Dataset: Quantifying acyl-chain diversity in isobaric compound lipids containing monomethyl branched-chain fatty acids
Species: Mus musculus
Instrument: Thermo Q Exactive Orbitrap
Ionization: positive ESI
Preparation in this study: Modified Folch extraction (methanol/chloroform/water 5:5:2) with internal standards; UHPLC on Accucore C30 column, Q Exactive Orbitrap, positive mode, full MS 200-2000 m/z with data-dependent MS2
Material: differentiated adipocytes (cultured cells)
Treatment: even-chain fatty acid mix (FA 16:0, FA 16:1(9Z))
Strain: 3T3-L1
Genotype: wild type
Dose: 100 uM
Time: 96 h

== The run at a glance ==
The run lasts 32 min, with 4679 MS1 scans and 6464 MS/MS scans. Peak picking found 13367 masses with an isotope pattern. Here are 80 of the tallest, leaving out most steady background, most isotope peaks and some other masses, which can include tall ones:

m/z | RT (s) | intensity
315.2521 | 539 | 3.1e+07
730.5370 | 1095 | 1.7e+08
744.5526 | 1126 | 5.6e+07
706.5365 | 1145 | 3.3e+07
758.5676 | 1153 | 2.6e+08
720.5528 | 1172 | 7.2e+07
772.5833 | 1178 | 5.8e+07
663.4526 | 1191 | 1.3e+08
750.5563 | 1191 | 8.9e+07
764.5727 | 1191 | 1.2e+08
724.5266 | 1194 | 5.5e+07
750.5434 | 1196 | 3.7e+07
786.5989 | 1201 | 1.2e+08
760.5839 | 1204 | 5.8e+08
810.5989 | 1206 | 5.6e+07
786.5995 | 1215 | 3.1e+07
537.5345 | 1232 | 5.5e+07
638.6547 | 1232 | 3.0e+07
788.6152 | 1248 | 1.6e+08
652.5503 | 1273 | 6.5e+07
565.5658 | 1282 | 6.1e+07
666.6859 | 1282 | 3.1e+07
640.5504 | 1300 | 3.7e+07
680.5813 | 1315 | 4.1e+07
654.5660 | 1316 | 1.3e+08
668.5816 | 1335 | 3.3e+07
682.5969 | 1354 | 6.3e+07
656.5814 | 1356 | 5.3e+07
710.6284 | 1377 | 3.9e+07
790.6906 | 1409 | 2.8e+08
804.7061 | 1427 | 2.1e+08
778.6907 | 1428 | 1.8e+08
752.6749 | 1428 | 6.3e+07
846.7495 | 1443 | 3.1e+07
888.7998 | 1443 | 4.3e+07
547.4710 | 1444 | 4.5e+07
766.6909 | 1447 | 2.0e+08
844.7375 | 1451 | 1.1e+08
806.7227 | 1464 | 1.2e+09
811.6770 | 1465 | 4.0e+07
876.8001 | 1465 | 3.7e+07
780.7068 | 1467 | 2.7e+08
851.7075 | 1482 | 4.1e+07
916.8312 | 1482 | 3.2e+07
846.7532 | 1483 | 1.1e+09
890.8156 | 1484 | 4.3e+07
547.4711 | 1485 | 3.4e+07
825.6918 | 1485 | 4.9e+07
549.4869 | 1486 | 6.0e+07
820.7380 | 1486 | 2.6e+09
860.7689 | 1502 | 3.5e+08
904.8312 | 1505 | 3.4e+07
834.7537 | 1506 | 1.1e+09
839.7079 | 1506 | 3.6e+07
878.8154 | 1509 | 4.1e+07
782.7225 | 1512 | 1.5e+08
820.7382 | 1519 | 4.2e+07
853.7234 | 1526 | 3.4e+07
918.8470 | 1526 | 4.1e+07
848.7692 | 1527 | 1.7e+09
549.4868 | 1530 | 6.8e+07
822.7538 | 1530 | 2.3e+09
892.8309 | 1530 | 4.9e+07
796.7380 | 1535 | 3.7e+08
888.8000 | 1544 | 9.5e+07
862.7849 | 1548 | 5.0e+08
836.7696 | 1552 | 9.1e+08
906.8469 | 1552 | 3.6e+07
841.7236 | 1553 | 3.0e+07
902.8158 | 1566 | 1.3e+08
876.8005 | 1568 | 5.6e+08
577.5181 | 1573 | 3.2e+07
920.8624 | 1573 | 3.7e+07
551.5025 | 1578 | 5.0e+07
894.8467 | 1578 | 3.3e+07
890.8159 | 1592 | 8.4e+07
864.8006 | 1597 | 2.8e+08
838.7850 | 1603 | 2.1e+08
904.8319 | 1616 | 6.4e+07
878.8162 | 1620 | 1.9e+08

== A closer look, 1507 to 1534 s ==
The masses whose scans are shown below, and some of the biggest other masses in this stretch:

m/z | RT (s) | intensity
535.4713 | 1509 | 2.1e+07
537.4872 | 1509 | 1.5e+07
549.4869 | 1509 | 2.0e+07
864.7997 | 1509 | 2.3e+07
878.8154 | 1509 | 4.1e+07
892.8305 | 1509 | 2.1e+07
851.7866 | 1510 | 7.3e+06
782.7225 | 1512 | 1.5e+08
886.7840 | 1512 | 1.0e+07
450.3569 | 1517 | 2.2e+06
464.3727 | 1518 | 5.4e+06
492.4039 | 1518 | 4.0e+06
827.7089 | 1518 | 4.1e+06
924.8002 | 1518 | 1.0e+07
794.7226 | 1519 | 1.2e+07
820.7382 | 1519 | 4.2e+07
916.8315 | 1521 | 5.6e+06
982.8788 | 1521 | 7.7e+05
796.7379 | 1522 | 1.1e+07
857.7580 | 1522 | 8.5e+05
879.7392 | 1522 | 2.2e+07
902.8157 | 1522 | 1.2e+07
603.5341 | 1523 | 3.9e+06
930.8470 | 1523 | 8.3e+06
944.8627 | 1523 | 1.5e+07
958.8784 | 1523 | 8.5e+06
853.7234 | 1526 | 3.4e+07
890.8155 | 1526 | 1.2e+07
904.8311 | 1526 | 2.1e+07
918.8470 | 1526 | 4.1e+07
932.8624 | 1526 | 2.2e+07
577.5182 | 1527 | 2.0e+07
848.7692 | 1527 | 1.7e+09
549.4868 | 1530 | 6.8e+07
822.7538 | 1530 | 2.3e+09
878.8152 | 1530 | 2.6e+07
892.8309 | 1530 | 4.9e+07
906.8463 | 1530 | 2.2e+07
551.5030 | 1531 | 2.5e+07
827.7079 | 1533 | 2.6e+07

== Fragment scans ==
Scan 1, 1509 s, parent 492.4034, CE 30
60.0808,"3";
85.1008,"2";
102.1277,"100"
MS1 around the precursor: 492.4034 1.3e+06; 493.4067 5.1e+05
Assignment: Tentative composition C30H54NO4+.

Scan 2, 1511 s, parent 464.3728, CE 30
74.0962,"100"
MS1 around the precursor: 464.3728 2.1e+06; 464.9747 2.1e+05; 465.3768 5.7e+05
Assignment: Tentative composition C28H50NO4+.
Fragment ions:
74.0962 C4H12N+

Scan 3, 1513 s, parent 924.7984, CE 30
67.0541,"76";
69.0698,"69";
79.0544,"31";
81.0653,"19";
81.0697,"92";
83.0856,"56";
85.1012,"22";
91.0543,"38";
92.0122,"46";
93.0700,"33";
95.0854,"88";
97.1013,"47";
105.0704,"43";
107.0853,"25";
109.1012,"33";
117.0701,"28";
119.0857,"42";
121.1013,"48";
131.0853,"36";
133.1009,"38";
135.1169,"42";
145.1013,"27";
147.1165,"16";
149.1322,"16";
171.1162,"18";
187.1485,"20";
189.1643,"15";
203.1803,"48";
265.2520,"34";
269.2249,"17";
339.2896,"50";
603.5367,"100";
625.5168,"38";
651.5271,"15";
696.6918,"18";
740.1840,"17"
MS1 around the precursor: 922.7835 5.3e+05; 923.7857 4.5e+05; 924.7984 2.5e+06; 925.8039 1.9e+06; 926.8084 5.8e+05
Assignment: Composition C59H106NO6+; not identified further. Class: Glycerolipids.
Fragment ions:
67.0541 C5H7+
69.0698 C5H9+
79.0544 C6H7+
81.0697 C6H9+
83.0856 C6H11+
85.1012 C6H13+
91.0543 C7H7+
93.0700 C7H9+
95.0854 C7H11+
97.1013 C7H13+
105.0704 C8H9+
107.0853 C8H11+
109.1012 C8H13+
117.0701 C9H9+
119.0857 C9H11+
121.1013 C9H13+
131.0853 C10H11+
133.1009 C10H13+
135.1169 C10H15+
145.1013 C11H13+
147.1165 C11H15+
149.1322 C11H17+
171.1162 C13H15+
187.1485 C14H19+
189.1643 C14H21+
265.2520 C18H33O+
269.2249 C20H29+
339.2896 C21H39O3+
603.5367 C42H69NO+•
625.5168 C41H69O4+

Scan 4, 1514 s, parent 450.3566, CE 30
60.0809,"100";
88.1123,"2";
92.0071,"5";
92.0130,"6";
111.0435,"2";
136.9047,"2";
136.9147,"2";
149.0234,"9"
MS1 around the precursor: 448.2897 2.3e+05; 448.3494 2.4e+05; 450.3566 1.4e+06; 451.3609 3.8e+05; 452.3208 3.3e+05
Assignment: The ion is best explained as C27H48NO4+.
Fragment ions:
60.0809 C3H10N+
149.0234 C8H5O3+

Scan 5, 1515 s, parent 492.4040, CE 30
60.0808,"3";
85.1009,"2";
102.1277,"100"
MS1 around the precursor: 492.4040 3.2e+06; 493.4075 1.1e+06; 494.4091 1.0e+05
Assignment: Tentative composition C30H54NO4+.

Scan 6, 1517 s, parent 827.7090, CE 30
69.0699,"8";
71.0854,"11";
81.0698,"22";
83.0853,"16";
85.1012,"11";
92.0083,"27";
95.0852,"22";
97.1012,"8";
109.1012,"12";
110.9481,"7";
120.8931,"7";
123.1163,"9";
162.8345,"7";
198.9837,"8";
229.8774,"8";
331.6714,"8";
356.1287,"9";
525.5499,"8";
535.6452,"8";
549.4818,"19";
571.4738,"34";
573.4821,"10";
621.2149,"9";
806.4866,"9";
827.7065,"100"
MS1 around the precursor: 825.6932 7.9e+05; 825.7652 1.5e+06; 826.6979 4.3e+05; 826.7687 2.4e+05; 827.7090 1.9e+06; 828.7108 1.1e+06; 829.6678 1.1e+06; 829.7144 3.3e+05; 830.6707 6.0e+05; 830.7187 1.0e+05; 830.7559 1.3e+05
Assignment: Composition C51H96NaO6+; not identified further.

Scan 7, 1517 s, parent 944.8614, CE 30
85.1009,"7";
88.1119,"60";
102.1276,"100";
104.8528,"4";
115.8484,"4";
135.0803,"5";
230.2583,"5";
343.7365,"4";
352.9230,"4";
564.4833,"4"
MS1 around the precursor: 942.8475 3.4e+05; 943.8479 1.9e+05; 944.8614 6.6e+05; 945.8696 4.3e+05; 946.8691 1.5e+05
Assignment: Tentative composition C60H114NO6+. A better scan would help confirm this.
Fragment ions:
85.1009 C6H13+
135.0803 C9H11O+

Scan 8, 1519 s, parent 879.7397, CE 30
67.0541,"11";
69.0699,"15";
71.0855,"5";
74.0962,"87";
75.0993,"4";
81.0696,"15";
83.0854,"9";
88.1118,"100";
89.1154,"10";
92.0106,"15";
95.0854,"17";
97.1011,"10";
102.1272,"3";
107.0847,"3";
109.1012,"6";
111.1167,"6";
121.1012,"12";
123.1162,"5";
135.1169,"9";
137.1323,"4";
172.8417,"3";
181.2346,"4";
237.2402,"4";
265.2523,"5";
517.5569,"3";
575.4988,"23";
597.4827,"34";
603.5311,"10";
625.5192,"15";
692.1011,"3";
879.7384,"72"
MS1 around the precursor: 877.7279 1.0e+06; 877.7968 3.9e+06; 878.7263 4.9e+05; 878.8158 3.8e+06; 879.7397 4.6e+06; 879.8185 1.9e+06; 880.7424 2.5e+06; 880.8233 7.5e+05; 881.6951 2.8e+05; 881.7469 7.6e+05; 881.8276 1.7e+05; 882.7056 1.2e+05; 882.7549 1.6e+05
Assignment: Composition C55H100NaO6+; not identified further. A better scan would help confirm this.

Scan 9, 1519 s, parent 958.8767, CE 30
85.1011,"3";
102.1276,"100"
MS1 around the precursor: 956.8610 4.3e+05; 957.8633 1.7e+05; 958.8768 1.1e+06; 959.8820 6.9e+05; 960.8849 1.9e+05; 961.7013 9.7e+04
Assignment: Tentative composition C61H116NO6+. A better scan would help confirm this.

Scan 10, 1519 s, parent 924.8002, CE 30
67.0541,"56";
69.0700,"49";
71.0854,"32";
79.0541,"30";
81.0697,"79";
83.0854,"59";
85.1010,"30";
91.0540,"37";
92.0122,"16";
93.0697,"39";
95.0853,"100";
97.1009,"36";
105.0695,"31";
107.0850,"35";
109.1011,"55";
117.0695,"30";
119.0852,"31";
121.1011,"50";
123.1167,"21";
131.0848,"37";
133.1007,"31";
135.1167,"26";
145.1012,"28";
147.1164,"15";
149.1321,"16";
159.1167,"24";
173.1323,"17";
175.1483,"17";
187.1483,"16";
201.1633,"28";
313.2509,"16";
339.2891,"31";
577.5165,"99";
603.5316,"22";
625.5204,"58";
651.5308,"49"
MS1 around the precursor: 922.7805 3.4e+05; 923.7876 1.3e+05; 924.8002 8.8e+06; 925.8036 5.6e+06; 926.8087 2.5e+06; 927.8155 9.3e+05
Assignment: [M+NH4]+ of TG 56:6, C59H102O6 (rule-based lipid annotation). Sum composition; the individual chains are not resolved.
Fragment ions:
67.0541 C5H7+
69.0700 C5H9+
71.0854 C5H11+
79.0541 C6H7+
81.0697 C6H9+
83.0854 C6H11+
85.1010 C6H13+
91.0540 C7H7+
93.0697 C7H9+
95.0853 C7H11+
97.1009 C7H13+
105.0695 C8H9+
107.0850 C8H11+
109.1011 C8H13+
117.0695 C9H9+
119.0852 C9H11+
121.1011 C9H13+
123.1167 C9H15+
131.0848 C10H11+
133.1007 C10H13+
135.1167 C10H15+
145.1012 C11H13+
147.1164 C11H15+
149.1321 C11H17+
159.1167 C12H15+
173.1323 C13H17+
175.1483 C13H19+
187.1483 C14H19+
201.1633 C15H21+
313.2509 C22H33O+
339.2891 C21H39O3+
577.5165 C37H69O4+
603.5316 C39H71O4+
651.5308 C43H71O4+

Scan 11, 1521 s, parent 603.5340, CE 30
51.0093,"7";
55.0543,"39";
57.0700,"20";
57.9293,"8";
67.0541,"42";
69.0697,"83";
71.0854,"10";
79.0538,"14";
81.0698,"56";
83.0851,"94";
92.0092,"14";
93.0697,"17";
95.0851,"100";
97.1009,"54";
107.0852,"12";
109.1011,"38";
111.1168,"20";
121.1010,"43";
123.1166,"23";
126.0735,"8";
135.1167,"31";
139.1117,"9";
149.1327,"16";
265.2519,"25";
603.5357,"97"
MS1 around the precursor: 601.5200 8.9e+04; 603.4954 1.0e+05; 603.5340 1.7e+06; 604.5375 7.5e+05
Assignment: Composition C39H71O4+; not identified further. Class: Glycerolipids.
Fragment ions:
55.0543 C4H7+
57.0700 C4H9+
67.0541 C5H7+
69.0697 C5H9+
71.0854 C5H11+
79.0538 C6H7+
81.0698 C6H9+
83.0851 C6H11+
93.0697 C7H9+
95.0851 C7H11+
97.1009 C7H13+
107.0852 C8H11+
109.1011 C8H13+
111.1168 C8H15+
121.1010 C9H13+
123.1166 C9H15+
135.1167 C10H15+
139.1117 C9H15O+
149.1327 C11H17+
265.2519 C18H33O+
603.5357 C39H71O4+ (precursor)

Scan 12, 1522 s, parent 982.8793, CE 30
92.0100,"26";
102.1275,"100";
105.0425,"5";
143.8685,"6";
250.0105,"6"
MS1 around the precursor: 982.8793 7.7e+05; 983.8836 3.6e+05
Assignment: Tentative composition C63H116NO6+. Class: Glycerolipids.

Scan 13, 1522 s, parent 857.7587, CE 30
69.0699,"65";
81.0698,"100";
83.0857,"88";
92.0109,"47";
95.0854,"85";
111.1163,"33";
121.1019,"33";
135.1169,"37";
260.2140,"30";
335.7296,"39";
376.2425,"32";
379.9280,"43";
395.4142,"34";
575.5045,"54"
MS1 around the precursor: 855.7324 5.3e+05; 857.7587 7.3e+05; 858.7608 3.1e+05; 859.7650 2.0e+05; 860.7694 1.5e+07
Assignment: C55H101O6+; most likely C55H100O6 as [M+H]+. No structure assigned.
Fragment ions:
69.0699 C5H9+
81.0698 C6H9+
83.0857 C6H11+
95.0854 C7H11+
111.1163 C8H15+
121.1019 C9H13+
135.1169 C10H15+

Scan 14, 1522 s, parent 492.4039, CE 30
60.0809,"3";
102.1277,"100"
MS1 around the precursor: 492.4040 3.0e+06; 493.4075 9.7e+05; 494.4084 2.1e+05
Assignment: Tentative composition C30H54NO4+.

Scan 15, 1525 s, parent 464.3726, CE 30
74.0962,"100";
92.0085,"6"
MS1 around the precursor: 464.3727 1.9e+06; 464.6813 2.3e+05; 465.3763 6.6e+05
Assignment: Tentative composition C28H50NO4+. Class: Steroids and steroid derivatives.
Fragment ions:
74.0962 C4H12N+

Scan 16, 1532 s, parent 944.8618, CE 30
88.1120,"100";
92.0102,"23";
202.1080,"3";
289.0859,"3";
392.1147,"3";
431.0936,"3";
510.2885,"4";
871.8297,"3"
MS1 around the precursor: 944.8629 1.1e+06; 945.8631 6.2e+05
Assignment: Tentative composition C60H114NO6+.

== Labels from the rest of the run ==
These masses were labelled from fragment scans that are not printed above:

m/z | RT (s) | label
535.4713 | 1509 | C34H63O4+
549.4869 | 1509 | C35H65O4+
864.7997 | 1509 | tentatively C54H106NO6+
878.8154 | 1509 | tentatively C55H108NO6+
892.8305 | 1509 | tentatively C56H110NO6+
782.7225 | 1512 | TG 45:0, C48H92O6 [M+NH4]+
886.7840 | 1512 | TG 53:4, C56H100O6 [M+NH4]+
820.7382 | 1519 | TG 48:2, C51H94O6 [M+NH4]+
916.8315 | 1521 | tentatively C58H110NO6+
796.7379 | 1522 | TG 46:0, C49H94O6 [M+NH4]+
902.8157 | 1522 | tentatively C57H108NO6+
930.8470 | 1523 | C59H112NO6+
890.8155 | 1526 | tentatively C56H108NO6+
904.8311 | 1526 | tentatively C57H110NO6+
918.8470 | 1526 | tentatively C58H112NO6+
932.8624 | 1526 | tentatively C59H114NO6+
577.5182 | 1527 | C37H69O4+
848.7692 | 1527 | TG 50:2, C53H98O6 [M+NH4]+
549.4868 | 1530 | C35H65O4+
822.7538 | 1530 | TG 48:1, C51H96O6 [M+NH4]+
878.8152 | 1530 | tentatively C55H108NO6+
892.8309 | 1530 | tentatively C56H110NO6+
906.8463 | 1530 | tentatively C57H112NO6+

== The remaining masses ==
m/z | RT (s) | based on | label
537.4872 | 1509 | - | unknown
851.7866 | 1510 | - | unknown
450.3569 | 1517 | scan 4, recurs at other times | C27H48NO4+ (perhaps background, or a peak's tail)
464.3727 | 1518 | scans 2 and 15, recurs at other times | tentatively C28H50NO4+ (perhaps background, or a peak's tail)
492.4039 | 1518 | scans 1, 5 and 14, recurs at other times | tentatively C30H54NO4+ (perhaps background, or a peak's tail)
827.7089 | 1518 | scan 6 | probably C51H96NaO6+
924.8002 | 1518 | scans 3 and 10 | TG 56:6, C59H102O6 [M+NH4]+
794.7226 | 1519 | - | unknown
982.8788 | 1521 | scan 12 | tentatively C63H116NO6+
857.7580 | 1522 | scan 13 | probably C55H100O6 [M+H]+
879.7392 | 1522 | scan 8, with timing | probably [M+Na]+ of the molecule that gives 857.7580 (C55H100O6)
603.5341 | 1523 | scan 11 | C39H71O4+
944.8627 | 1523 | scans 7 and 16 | tentatively C60H114NO6+
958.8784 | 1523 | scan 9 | tentatively C61H116NO6+
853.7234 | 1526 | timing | probably [M+Na]+ of the molecule that gives 848.7692 (TG 50:2)
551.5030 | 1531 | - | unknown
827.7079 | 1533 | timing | probably [M+Na]+ of the molecule that gives 822.7538 (TG 48:1)

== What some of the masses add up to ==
- At 1522 s, 2 masses probably come from one molecule, C55H100O6: 857.7580 [M+H]+ and 879.7392 [M+Na]+.
- At 1527 s, 2 masses probably come from one molecule, TG 50:2 (C53H98O6): 848.7692 [M+NH4]+ and 853.7234 [M+Na]+.
- At 1530 s, 2 masses probably come from one molecule, TG 48:1 (C51H96O6): 822.7538 [M+NH4]+ and 827.7079 [M+Na]+.